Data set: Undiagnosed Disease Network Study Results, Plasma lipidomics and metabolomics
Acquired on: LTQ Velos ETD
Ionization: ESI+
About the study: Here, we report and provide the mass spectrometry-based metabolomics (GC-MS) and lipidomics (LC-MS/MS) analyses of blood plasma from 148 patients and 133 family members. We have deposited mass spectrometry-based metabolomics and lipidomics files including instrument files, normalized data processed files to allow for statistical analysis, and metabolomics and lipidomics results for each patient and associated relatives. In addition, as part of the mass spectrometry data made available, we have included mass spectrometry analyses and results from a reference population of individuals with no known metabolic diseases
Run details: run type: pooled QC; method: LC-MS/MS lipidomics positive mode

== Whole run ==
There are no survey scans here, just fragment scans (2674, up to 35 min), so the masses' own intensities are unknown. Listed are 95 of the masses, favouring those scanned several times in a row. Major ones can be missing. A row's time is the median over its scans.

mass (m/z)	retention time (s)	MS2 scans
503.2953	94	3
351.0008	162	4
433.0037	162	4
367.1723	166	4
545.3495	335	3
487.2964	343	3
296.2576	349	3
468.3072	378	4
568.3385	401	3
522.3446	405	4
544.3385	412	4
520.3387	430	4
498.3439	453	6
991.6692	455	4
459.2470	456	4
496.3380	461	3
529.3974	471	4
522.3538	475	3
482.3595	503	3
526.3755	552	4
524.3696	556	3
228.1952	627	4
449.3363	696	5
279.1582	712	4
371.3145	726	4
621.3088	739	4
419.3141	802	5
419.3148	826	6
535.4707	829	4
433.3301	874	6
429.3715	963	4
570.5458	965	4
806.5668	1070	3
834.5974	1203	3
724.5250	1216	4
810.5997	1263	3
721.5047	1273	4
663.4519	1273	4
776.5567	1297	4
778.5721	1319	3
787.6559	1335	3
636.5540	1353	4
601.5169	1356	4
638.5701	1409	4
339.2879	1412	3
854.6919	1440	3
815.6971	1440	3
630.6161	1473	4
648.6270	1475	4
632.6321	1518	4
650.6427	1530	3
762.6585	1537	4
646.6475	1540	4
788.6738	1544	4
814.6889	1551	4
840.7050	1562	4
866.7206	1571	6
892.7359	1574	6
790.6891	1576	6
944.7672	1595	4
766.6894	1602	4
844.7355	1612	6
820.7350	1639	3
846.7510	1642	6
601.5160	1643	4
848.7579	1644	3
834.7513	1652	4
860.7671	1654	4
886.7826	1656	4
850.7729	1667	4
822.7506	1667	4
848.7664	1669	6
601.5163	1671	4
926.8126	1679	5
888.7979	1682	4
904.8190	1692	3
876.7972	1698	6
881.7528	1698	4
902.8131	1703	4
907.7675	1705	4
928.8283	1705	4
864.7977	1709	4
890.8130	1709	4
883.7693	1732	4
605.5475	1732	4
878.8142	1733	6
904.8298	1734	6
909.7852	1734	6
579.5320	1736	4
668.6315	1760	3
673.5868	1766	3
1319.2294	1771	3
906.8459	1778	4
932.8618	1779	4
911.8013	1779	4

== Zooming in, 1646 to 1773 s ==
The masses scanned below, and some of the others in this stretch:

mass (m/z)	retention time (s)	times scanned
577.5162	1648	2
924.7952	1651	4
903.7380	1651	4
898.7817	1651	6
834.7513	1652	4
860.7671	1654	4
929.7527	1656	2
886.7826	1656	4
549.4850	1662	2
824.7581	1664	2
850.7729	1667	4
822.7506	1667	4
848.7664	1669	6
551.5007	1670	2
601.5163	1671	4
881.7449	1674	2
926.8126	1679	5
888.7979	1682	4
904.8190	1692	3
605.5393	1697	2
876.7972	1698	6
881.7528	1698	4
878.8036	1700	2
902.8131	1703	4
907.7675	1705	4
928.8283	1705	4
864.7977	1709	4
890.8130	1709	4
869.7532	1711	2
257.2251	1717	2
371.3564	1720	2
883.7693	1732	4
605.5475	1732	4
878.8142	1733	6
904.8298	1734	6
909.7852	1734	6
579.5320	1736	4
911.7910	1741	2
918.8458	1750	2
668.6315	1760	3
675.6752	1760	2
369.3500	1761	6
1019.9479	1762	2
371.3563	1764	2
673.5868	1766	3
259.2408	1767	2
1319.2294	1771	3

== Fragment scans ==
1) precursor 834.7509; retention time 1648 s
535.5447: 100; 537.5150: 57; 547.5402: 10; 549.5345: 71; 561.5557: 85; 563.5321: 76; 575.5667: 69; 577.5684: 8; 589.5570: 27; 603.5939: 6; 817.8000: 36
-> Ion formula probably C52H100NO6+.

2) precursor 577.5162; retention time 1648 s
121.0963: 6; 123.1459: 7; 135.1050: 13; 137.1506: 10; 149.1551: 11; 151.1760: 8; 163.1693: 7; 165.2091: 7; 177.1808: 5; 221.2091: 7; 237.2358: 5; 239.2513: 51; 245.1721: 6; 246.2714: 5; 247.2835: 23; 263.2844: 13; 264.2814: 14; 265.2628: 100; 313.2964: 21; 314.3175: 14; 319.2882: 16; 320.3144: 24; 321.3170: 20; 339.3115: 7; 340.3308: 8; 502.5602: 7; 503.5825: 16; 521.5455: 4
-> The ion is C37H69O4+. This scan alone may not settle the call.

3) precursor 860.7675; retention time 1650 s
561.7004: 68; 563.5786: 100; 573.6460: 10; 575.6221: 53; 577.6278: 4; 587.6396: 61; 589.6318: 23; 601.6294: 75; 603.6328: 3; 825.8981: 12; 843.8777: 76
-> Ion formula probably C54H102NO6+.

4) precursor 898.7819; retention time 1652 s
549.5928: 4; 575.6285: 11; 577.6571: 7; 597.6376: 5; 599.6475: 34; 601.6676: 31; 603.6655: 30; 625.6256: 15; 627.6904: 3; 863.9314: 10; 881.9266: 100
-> Ion formula probably C57H104NO6+.

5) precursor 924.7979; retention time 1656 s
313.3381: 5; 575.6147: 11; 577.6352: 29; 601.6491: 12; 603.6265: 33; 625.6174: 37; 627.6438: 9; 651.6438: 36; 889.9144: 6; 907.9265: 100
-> Ion formula probably C59H106NO6+.

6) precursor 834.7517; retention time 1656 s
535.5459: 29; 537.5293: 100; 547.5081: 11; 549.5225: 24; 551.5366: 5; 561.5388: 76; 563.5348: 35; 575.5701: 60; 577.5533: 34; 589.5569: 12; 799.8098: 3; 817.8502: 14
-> The ion is C52H100NO6+. This scan alone may not settle the call.

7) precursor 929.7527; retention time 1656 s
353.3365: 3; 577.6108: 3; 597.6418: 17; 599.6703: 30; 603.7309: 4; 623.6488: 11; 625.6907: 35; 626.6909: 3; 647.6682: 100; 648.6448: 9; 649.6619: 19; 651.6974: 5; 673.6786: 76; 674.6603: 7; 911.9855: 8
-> The ion is C59H102NaO6+. This scan alone may not settle the call.

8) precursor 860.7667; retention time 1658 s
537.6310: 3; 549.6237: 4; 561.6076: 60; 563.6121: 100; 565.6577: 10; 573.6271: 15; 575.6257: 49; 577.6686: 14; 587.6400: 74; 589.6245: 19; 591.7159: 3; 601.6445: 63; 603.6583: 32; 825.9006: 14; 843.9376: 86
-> Ion formula probably C54H102NO6+.

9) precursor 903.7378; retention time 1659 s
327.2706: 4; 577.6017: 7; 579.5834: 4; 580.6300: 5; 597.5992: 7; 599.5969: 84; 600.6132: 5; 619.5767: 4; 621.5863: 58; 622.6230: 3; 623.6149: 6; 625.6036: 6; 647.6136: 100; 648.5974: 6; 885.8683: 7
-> Likely formula C57H100O6 ([M+Na]+, ion C57H100NaO6+). Likely class: Glycerolipids. This scan alone may not settle the call.
Peak assignments: 599.5969 C38H79O4+; 619.5767 C42H76NaO+; 647.6136 C46H79O+

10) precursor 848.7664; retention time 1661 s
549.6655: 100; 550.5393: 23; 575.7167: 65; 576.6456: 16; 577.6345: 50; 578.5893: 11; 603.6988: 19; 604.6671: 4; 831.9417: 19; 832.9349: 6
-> The ion is C53H102NO6+. This scan alone may not settle the call.

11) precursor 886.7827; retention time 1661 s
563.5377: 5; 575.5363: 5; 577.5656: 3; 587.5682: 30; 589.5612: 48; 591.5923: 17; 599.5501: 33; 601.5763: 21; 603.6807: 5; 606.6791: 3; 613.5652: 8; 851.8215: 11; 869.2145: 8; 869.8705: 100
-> The ion is C56H104NO6+. This scan alone may not settle the call.

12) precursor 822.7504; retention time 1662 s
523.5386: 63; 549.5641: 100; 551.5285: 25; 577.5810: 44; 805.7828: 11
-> The ion is C51H100NO6+. This scan alone may not settle the call.

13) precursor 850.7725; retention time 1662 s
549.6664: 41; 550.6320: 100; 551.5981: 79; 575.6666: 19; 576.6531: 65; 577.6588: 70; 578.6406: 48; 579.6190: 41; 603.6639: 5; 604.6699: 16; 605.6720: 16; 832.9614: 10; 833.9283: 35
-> Ion formula probably C53H102NO6+. What was isolated is the M+2 isotope of that ion.

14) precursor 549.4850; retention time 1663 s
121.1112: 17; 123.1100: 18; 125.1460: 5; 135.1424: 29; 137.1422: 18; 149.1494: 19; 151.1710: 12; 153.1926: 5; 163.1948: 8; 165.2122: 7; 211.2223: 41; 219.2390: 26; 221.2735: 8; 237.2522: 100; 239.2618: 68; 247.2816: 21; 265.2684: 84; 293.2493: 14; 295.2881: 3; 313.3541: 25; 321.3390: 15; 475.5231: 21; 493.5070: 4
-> The ion is C35H65O4+. This scan alone may not settle the call.

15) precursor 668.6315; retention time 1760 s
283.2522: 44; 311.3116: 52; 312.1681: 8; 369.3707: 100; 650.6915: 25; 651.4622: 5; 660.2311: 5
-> Ion formula probably C45H82NO2+.

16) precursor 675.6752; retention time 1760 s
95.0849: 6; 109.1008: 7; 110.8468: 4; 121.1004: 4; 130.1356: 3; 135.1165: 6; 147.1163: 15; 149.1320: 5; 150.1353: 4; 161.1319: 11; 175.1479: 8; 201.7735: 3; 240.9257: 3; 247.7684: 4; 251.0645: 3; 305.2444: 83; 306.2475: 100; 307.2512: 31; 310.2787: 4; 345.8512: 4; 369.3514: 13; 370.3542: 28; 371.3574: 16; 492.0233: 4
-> Fragments with one fitting formula: 161.1319 C12H17+, 149.1320 C11H17+, 147.1163 C11H15+, 135.1165 C10H15+, 109.1008 C8H13+, 95.0849 C7H11+.

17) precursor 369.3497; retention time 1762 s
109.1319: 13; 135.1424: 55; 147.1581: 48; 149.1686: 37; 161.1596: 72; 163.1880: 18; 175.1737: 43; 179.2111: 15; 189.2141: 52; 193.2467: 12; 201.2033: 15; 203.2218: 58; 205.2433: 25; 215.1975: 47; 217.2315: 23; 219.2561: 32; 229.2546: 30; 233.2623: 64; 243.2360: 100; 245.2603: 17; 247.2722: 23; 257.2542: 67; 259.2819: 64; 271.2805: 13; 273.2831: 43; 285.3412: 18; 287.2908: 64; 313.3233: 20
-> The ion is C27H45+. This scan alone may not settle the call. Some main peaks are unassigned, so the spectrum may be mixed.

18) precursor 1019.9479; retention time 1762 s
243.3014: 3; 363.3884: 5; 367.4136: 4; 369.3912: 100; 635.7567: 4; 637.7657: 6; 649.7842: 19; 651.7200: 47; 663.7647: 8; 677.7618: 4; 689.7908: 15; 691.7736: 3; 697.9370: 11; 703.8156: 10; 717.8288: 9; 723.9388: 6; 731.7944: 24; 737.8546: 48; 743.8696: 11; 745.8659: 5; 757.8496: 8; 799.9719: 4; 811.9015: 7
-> Ion formula probably C72H123O2+. This scan alone may not settle the call. Some main peaks are unassigned, so the spectrum may be mixed.

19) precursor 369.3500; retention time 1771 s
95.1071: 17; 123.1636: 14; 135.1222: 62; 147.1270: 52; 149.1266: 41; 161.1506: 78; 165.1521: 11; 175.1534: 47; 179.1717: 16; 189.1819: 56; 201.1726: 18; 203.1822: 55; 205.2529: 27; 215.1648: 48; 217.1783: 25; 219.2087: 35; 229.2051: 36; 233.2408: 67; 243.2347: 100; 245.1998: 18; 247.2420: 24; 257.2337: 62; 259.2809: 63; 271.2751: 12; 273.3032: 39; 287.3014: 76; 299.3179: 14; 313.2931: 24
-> Ion formula probably C27H45+. This scan alone may not settle the call. Some main peaks are unassigned, so the spectrum may be mixed.

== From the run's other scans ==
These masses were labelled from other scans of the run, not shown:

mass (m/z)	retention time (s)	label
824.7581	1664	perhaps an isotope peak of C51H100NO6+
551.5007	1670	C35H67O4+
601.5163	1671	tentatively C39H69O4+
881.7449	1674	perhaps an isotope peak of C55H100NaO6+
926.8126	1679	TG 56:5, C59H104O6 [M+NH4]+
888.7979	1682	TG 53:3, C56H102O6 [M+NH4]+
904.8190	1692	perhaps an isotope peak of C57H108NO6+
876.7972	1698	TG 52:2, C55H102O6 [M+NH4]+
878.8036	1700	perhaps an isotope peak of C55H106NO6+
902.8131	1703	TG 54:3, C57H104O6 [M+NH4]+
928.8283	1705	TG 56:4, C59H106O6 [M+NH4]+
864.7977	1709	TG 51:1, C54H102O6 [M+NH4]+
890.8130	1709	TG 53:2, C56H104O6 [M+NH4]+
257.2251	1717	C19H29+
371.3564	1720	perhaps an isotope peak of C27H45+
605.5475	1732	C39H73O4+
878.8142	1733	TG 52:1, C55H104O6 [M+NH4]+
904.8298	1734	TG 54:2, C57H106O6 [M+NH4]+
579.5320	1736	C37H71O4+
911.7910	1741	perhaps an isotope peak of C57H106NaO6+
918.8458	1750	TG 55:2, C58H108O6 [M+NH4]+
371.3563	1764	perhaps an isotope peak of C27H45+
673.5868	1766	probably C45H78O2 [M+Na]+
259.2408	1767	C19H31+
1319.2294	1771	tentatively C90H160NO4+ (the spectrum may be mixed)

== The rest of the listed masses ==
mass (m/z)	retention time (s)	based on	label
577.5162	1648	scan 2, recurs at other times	probably C37H69O4+ (perhaps background, or a peak's tail)
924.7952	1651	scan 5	tentatively C59H106NO6+
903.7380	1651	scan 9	probably C57H100O6 [M+Na]+
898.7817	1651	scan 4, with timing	probably [M+NH4]+ of the molecule that gives 903.7380 (C57H100O6)
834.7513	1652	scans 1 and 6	tentatively C52H100NO6+
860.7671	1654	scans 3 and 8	tentatively C54H102NO6+
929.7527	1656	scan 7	probably C59H102NaO6+
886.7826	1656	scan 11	probably C56H104NO6+
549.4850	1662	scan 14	probably C35H65O4+
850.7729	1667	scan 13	perhaps an isotope peak of C53H102NO6+
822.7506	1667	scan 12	probably C51H100NO6+
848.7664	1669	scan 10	probably C53H102NO6+
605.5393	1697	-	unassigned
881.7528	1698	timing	probably [M+Na]+ of the molecule that gives 876.7972 (TG 52:2)
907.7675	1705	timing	probably [M+Na]+ of the molecule that gives 902.8131 (TG 54:3)
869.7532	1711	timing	probably [M+Na]+ of the molecule that gives 864.7977 (TG 51:1)
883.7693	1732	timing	probably [M+Na]+ of the molecule that gives 878.8142 (TG 52:1)
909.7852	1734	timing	probably [M+Na]+ of the molecule that gives 904.8298 (TG 54:2)
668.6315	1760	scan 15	tentatively C45H82NO2+
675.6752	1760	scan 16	unassigned
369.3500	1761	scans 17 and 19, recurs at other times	probably C27H45+ (the spectrum may be mixed) (perhaps background, or a peak's tail)
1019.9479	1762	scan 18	tentatively C72H123O2+ (the spectrum may be mixed)

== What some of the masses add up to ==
- At 1651 s, 2 masses probably come from one molecule, C57H100O6: 903.7380 [M+Na]+ and 898.7817 [M+NH4]+.
- At 1698 s, 2 masses probably come from one molecule, TG 52:2 (C55H102O6): 876.7972 [M+NH4]+ and 881.7528 [M+Na]+.
- At 1703 s, 2 masses probably come from one molecule, TG 54:3 (C57H104O6): 902.8131 [M+NH4]+ and 907.7675 [M+Na]+.
- At 1709 s, 2 masses probably come from one molecule, TG 51:1 (C54H102O6): 864.7977 [M+NH4]+ and 869.7532 [M+Na]+.
- At 1733 s, 2 masses probably come from one molecule, TG 52:1 (C55H104O6): 878.8142 [M+NH4]+ and 883.7693 [M+Na]+.
- At 1734 s, 2 masses probably come from one molecule, TG 54:2 (C57H106O6): 904.8298 [M+NH4]+ and 909.7852 [M+Na]+.